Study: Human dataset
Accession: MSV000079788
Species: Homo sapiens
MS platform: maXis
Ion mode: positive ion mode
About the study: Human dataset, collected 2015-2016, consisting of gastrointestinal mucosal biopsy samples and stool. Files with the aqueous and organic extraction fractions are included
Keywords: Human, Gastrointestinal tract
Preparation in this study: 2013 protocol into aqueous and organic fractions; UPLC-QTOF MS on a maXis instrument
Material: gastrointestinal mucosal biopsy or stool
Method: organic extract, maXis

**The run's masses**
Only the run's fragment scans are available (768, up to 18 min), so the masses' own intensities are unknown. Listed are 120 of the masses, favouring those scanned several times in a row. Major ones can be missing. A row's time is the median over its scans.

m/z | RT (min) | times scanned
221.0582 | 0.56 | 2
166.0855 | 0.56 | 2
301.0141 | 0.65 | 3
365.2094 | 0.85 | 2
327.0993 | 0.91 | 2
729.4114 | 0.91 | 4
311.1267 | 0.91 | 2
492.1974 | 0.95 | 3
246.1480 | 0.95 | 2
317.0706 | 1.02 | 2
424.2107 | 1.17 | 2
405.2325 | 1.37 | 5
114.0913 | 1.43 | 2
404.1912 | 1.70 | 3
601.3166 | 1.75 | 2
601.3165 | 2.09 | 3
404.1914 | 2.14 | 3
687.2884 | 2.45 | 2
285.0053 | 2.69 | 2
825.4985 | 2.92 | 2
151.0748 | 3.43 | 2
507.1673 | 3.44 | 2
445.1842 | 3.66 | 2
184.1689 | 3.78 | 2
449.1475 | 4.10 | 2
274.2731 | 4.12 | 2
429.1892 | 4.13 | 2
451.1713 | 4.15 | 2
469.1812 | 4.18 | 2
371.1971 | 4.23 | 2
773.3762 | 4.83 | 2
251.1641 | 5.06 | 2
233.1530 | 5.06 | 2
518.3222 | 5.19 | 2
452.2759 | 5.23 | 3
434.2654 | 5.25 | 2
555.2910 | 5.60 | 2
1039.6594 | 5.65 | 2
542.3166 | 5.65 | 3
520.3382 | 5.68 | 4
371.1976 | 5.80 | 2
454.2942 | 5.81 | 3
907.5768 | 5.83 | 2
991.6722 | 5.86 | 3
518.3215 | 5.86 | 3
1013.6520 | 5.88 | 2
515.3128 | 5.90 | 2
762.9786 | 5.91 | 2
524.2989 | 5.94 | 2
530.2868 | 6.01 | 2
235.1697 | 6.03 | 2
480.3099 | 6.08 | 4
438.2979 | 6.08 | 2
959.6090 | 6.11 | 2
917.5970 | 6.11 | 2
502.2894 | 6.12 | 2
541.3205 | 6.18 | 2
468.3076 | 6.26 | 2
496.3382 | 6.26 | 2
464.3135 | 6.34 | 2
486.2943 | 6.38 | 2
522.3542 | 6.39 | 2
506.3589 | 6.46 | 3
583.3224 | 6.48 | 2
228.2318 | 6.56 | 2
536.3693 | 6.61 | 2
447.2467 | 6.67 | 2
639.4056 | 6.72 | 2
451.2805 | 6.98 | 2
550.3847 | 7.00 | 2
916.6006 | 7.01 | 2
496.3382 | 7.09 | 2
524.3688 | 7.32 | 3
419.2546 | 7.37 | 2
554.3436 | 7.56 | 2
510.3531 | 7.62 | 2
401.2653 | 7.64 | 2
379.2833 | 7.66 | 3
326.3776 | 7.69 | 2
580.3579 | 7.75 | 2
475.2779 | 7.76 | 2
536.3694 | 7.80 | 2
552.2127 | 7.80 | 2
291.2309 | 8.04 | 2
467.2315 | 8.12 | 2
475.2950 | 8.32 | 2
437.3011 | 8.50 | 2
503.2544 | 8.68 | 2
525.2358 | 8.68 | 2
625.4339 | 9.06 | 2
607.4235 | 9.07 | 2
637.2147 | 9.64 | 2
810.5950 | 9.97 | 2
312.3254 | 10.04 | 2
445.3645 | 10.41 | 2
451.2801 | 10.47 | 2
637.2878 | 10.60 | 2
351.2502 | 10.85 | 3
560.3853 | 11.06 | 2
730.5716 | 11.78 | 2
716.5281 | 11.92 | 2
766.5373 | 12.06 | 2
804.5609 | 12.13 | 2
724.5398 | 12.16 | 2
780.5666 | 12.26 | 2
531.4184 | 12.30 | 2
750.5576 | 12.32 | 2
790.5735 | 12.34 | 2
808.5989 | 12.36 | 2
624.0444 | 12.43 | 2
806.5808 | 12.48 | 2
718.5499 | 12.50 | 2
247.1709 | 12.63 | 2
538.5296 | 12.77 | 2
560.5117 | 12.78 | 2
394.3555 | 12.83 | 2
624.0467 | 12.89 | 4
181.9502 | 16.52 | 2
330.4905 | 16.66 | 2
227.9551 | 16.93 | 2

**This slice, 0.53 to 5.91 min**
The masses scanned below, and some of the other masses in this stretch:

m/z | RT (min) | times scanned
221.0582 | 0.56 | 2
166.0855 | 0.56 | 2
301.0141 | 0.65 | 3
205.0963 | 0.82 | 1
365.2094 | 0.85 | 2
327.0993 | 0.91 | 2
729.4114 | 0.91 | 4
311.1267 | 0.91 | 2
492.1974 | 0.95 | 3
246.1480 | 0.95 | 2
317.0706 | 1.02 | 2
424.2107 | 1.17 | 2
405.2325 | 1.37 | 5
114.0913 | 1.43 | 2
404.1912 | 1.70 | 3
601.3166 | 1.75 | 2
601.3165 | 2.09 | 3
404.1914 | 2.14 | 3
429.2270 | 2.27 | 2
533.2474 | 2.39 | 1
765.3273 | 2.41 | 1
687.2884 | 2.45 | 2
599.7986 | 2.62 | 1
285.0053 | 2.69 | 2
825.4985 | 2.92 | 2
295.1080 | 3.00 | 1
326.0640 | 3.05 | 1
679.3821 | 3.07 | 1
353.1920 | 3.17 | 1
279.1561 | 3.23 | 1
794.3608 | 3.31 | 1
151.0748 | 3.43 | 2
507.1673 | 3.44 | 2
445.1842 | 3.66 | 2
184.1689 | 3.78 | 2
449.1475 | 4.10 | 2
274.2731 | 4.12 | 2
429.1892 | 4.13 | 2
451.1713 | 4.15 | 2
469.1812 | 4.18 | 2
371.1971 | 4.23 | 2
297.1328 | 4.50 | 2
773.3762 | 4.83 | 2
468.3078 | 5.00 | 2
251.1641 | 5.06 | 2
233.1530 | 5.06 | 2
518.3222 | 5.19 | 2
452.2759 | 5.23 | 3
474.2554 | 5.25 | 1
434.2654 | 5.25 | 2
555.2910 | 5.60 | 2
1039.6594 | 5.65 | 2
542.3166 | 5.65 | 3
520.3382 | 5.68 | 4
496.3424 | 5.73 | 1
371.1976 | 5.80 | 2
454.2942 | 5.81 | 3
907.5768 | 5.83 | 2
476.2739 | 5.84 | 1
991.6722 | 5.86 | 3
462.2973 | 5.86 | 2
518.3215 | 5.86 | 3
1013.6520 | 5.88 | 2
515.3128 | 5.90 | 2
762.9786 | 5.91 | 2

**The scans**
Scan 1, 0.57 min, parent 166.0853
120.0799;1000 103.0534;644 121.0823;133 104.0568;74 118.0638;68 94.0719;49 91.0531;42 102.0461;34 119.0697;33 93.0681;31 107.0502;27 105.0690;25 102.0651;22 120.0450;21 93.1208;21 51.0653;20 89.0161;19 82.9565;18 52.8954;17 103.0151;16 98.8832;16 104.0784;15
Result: Phenylalanine, NC(Cc1ccccc1)C(=O)O; C9H11NO2, [M+H]+. No standard was run. Estimated probability 0.91. Likely class: Carboxylic acids and derivatives.
Ranked candidates for C9H11NO2 [M+H]+: 0.91 Phenylalanine, NC(Cc1ccccc1)C(=O)O; 0.09 other
Annotated peaks: 91.0531 = C7H7+ benzyl/tropylium; 103.0534 = C8H7+; 118.0638 = C8H8N+; 120.0799 = C8H10N+ phenylalanine immonium

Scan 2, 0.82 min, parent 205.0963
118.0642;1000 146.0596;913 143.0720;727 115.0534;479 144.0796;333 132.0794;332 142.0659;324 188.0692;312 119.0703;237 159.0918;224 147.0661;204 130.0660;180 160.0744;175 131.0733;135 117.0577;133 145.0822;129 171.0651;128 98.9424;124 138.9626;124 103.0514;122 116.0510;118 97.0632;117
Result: C11H12N2O2, [M+H]+: Tryptophan or an isomer (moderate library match). NC(Cc1c[nH]c2ccccc12)C(=O)O. Belongs to Organoheterocyclic compounds > Indoles and derivatives.
Annotated peaks: 115.0534 = C9H7+; 118.0642 = C8H8N+; 132.0794 = C9H10N+; 143.0720 = C10H9N+•; 144.0796 = C10H10N+; 146.0596 = C9H8NO+; 159.0918 = C10H11N2+; 188.0692 = C11H10NO2+

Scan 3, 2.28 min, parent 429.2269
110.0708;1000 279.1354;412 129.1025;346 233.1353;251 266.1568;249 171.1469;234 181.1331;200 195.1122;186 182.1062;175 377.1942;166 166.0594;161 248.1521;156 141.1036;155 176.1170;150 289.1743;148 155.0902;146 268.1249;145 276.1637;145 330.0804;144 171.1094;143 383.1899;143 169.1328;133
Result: Fragments with one fitting formula: 129.1025 C6H13N2O+.

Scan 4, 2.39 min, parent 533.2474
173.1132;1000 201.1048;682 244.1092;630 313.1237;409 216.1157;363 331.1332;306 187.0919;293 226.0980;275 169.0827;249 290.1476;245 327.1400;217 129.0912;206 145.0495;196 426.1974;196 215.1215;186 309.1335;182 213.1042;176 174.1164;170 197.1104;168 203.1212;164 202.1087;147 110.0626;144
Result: Fragments with one fitting formula: 129.0912 C7H13O2+.

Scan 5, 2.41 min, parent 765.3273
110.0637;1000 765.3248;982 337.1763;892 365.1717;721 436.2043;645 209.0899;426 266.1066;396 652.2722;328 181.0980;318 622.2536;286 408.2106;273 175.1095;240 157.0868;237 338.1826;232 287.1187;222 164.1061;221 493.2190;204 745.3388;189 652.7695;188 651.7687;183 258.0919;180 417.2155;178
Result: Unassigned.

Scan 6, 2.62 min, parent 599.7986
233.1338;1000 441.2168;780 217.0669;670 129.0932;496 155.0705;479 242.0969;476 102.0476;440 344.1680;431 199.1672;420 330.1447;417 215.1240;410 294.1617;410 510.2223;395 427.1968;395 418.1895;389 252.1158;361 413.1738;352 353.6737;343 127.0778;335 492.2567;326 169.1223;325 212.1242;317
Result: Fragments with one fitting formula: 169.1223 C10H17O2+, 155.0705 C8H11O3+.

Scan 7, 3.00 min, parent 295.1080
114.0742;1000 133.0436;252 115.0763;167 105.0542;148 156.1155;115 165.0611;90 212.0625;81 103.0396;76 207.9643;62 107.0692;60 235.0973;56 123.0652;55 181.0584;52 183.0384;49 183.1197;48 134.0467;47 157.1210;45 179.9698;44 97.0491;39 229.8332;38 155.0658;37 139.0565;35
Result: Fragments with one fitting formula: 107.0692 C4H11O3+, 105.0542 C4H9O3+.

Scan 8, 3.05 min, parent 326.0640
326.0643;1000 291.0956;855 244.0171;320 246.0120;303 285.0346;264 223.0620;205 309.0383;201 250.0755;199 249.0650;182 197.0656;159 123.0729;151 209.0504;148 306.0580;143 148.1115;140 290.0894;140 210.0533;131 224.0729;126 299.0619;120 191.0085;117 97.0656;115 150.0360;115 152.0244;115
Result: Mass differences fit NH3 to 309.0383, HF to 306.0580. Fragments with one fitting formula: 97.0656 C6H9O+.

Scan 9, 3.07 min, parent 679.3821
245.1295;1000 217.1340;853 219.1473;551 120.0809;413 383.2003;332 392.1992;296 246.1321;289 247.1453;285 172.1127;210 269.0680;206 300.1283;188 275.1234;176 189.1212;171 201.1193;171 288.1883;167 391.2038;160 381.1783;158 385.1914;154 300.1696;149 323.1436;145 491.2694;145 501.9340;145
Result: Fragments with one fitting formula: 172.1127 C12H14N+, 120.0809 C8H10N+. Possible markers: 120.0809 (phenylalanine immonium).

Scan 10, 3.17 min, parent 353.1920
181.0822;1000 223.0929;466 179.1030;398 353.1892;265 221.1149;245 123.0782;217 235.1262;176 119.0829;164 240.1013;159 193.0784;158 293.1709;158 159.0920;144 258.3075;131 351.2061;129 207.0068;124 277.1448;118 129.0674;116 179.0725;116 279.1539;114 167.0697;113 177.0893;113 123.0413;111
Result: Mass differences fit C2H4O2 to 293.1709.

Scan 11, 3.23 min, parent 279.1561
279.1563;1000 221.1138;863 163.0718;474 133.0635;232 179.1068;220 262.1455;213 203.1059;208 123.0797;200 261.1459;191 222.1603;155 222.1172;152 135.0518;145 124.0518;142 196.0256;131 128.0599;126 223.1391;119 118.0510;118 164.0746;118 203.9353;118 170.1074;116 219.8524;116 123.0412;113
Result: Mass differences fit H2O to 261.1459. Tentative formulas, best first: C14H24NaO4+, score 0.09.

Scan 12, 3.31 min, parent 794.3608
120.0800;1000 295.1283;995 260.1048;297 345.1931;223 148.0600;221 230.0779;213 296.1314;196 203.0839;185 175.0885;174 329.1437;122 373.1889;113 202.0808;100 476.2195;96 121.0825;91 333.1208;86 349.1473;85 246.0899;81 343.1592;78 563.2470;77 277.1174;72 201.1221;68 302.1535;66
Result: Fragments with one fitting formula: 120.0800 C8H10N+. Possible markers: 120.0800 (phenylalanine immonium).

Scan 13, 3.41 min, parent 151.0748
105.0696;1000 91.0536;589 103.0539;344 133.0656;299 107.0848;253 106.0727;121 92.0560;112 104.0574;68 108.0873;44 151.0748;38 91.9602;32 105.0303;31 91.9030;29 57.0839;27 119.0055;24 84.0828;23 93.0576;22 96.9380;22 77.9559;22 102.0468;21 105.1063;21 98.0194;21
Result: Likely formula C9H10O2 ([M+H]+, ion C9H11O2+). Estimated probability 0.99.
Ranked candidates for C9H10O2 [M+H]+: 0.12 3,5-dimethylbenzoic acid, Cc1cc(C)cc(C(=O)O)c1; 0.05 3,4-Dimethylbenzoic acid, Cc1ccc(C(=O)O)cc1C; 0.04 2,4-dimethylbenzoic acid, Cc1ccc(C(=O)O)c(C)c1; 0.79 other
Annotated peaks: 91.0536 = C7H7+; 103.0539 = C8H7+; 105.0696 = C8H9+; 107.0848 = C8H11+; 151.0748 = C9H11O2+ (precursor)

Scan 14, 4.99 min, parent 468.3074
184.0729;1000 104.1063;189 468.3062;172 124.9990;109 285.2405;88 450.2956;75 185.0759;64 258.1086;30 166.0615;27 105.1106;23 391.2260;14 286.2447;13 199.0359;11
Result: lysophosphatidylcholine; LPC 14:0; C22H46NO7P; [M+H]+.
Annotated peaks: 104.1063 = C5H14NO+; 124.9990 = C2H6O4P+; 184.0729 = C5H15NO4P+; 285.2405 = C17H33O3+; 450.2956 = C22H45NO6P+; 468.3062 = C22H47NO7P+ (precursor)

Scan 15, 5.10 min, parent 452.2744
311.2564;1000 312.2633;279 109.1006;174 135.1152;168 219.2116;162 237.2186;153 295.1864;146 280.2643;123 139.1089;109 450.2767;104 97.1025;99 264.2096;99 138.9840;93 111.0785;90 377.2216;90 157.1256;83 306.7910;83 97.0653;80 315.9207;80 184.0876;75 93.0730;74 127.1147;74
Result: Level 3: LPE 16:1 | C21H42NO7P | [M+H]+.
Annotated peaks: 97.0653 = C6H9O+; 109.1006 = C8H13+; 135.1152 = C10H15+; 219.2116 = C16H27+; 280.2643 = C18H34NO+; 311.2564 = C19H35O3+

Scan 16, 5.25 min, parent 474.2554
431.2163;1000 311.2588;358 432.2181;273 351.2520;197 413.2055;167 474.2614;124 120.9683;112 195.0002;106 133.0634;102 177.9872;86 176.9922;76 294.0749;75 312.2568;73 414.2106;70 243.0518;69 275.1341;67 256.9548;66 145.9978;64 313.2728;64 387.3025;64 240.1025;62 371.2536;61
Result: Comes out with scan 15, and together they fit one molecule, C21H42NO7P, as [M+H]+ there and [M+Na]+ here. Likely the lipid LPE 16:1 (C21H42NO7P, [M+Na]+). Estimated probability 0.74.
Annotated peaks: 120.9683 = C2H2O4P+; 133.0634 = C9H9O+; 145.9978 = C2H6NNaO3P+; 176.9922 = C3H7NaO5P+; 177.9872 = C2H6NNaO5P+; 311.2588 = C19H35O3+; 313.2728 = C19H37O3+; 371.2536 = C17H40O6P+; 413.2055 = C19H35NaO6P+; 431.2163 = C19H37NaO7P+; 474.2614 = C21H42NNaO7P+ (precursor)

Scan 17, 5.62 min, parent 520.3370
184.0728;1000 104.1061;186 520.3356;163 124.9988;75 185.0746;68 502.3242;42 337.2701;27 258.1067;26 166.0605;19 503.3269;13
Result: [M+H]+ of LPC 18:2, C26H50NO7P (rule-based lipid annotation).
Annotated peaks: 104.1061 = C5H14NO+; 124.9988 = C2H6O4P+; 184.0728 = C5H15NO4P+; 502.3242 = C26H49NO6P+; 520.3356 = C26H51NO7P+ (precursor)

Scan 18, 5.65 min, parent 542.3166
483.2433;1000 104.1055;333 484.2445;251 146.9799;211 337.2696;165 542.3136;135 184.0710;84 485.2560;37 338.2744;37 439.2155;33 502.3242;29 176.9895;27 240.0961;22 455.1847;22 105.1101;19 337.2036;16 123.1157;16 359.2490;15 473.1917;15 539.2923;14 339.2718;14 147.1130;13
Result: Elutes with scan 17, and the two masses fit one molecule, C26H50NO7P, as [M+H]+ there and [M+Na]+ here. So this ion is probably C26H50NNaO7P+.
Annotated peaks: 104.1055 = C5H14NO+; 337.2696 = C19H38NaO3+; 483.2433 = C23H41NaO7P+; 542.3136 = C26H50NNaO7P+ (precursor)

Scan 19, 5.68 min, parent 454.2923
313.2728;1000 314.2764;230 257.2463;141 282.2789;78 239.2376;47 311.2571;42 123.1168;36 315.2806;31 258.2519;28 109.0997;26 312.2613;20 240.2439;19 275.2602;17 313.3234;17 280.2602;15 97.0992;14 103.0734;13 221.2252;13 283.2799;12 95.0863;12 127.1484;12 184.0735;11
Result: Lipid: LPE 16:0 (C21H44NO7P, [M+H]+).
Annotated peaks: 239.2376 = C16H31O+; 257.2463 = C16H33O2+; 282.2789 = C18H36NO+; 311.2571 = C19H35O3+; 313.2728 = C19H37O3+

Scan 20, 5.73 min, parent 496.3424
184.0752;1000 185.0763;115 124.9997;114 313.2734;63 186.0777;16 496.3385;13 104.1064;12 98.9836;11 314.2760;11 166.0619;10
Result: Ion formula C24H51NO7P+; adduct and structure open. Estimated probability 0.99.
Annotated peaks: 124.9997 = C2H6O4P+; 184.0752 = C12H10NO+; 313.2734 = C19H37O3+; 496.3385 = C24H51NO7P+ (precursor)

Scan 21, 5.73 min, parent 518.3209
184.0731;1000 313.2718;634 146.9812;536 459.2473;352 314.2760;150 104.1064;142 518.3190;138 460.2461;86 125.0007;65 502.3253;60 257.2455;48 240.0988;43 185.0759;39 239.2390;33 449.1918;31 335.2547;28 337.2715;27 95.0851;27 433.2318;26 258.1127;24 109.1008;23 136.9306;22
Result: Ion formula C24H50NNaO7P+; adduct and structure open. Estimated probability 1.00.
Annotated peaks: 104.1064 = C5H14NO+; 146.9812 = C2H5NaO4P+; 257.2455 = C16H33O2+; 313.2718 = C19H37O3+; 459.2473 = C21H41NaO7P+; 518.3190 = C24H50NNaO7P+ (precursor)

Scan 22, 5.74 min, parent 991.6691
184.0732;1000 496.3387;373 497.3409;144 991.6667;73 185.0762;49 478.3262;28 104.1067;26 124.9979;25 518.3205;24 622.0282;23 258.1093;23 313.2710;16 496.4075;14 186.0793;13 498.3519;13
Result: Ion formula C48H101N2O14P2+; adduct and structure open. Estimated probability 0.98. Likely class: Glycerophospholipids.
Annotated peaks: 184.0732 = C5H15NO4P+; 991.6667 = C48H101N2O14P2+ (precursor)

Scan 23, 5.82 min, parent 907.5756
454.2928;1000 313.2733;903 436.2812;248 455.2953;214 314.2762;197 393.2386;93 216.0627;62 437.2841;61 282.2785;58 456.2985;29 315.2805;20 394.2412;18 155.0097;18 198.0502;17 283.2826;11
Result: Appears at about the same time as scan 19, and the two masses fit one molecule, C21H44NO7P, as [M+H]+ there and [2M+H]+ here. The ion is then C42H89N2O14P2+.
Annotated peaks: 216.0627 = C5H15NO6P+; 282.2785 = C18H36NO+

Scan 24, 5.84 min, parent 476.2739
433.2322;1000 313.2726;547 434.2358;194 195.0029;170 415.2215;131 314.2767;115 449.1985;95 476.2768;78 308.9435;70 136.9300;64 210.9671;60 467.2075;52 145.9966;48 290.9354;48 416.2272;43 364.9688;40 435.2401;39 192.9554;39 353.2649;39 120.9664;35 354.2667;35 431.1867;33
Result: Comes out with scan 19, and together they fit one molecule, C21H44NO7P, as [M+H]+ there and [M+Na]+ here. [M+Na]+ of C21H44NO7P. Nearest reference: LPE 16:0; the fit is partial. (lysophosphatidylethanolamine).
Annotated peaks: 145.9966 = C2H6NNaO3P+; 195.0029 = C3H9NaO6P+; 313.2726 = C19H37O3+; 353.2649 = C19H38NaO4+; 415.2215 = C19H37NaO6P+; 433.2322 = C19H39NaO7P+; 476.2768 = C21H44NNaO7P+ (precursor)

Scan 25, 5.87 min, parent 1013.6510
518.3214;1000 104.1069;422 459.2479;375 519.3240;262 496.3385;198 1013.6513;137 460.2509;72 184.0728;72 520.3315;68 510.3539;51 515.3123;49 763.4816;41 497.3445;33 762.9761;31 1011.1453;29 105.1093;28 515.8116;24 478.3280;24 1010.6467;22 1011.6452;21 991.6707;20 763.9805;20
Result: Ion formula C48H100N2NaO14P2+; adduct and structure open. Estimated probability 0.99.
Annotated peaks: 104.1069 = C5H14NO+

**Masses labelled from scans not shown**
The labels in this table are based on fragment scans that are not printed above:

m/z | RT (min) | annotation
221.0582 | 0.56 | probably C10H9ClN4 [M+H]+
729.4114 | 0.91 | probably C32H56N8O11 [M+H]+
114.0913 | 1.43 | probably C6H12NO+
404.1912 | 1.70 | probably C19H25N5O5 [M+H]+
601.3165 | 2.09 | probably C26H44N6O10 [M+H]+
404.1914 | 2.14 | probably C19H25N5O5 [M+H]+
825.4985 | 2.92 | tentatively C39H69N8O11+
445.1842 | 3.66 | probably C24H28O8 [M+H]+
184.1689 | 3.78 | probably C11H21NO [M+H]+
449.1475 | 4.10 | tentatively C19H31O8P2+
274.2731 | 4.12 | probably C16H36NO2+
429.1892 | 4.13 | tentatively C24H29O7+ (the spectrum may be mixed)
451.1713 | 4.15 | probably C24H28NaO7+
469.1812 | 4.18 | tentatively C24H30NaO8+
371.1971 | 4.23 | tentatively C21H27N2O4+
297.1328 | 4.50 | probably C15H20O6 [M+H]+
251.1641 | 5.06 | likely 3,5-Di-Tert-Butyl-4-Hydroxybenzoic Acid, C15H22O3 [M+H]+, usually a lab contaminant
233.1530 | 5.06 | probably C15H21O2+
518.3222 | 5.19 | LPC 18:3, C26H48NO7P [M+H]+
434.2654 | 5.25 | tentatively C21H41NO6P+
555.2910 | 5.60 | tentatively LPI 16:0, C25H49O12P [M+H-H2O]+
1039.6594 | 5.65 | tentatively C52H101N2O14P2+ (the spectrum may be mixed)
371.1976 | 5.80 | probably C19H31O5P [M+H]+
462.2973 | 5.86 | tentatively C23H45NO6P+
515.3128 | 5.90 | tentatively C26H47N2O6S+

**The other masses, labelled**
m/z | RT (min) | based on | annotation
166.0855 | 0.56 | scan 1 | Phenylalanine, C9H11NO2 [M+H]+
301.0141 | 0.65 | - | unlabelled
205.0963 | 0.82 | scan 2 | tentatively Tryptophan or an isomer, C11H12N2O2 [M+H]+
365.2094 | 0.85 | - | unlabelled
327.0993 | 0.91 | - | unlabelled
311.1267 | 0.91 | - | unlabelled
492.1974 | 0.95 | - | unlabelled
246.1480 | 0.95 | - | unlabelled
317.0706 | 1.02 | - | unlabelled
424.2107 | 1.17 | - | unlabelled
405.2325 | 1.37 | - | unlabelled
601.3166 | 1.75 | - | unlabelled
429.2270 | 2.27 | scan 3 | unlabelled
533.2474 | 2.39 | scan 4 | unlabelled
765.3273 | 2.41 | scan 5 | unlabelled
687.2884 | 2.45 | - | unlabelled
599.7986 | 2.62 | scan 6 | unlabelled
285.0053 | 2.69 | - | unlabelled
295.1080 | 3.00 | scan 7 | unlabelled
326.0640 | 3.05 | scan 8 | unlabelled
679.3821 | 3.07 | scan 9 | unlabelled
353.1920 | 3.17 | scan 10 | unlabelled
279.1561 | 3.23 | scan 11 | unlabelled
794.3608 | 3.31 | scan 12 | unlabelled
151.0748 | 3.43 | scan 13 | probably C9H10O2 [M+H]+
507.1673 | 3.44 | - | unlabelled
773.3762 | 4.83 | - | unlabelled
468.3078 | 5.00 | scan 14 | LPC 14:0, C22H46NO7P [M+H]+
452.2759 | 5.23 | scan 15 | LPE 16:1, C21H42NO7P [M+H]+
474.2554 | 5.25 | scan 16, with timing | probably [M+Na]+ of the molecule that gives 452.2759 (LPE 16:1)
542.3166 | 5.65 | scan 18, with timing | probably [M+Na]+ of the molecule that gives 520.3382 (LPC 18:2)
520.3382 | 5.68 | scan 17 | LPC 18:2, C26H50NO7P [M+H]+
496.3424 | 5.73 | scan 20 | C24H51NO7P+
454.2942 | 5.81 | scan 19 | LPE 16:0, C21H44NO7P [M+H]+
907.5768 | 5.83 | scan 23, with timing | probably [2M+H]+ of the molecule that gives 454.2942 (LPE 16:0)
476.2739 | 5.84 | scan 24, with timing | probably [M+Na]+ of the molecule that gives 454.2942 (LPE 16:0)
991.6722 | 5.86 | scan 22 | C48H101N2O14P2+
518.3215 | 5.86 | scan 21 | C24H50NNaO7P+
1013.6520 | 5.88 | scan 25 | C48H100N2NaO14P2+
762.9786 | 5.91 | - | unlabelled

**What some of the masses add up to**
- At 5.23 min, 2 masses probably come from one molecule, LPE 16:1 (C21H42NO7P): 452.2759 [M+H]+ and 474.2554 [M+Na]+.
- At 5.68 min, 2 masses probably come from one molecule, LPC 18:2 (C26H50NO7P): 520.3382 [M+H]+ and 542.3166 [M+Na]+.
- At 5.81 min, 3 masses probably come from one molecule, LPE 16:0 (C21H44NO7P): 454.2942 [M+H]+, 476.2739 [M+Na]+ and 907.5768 [2M+H]+.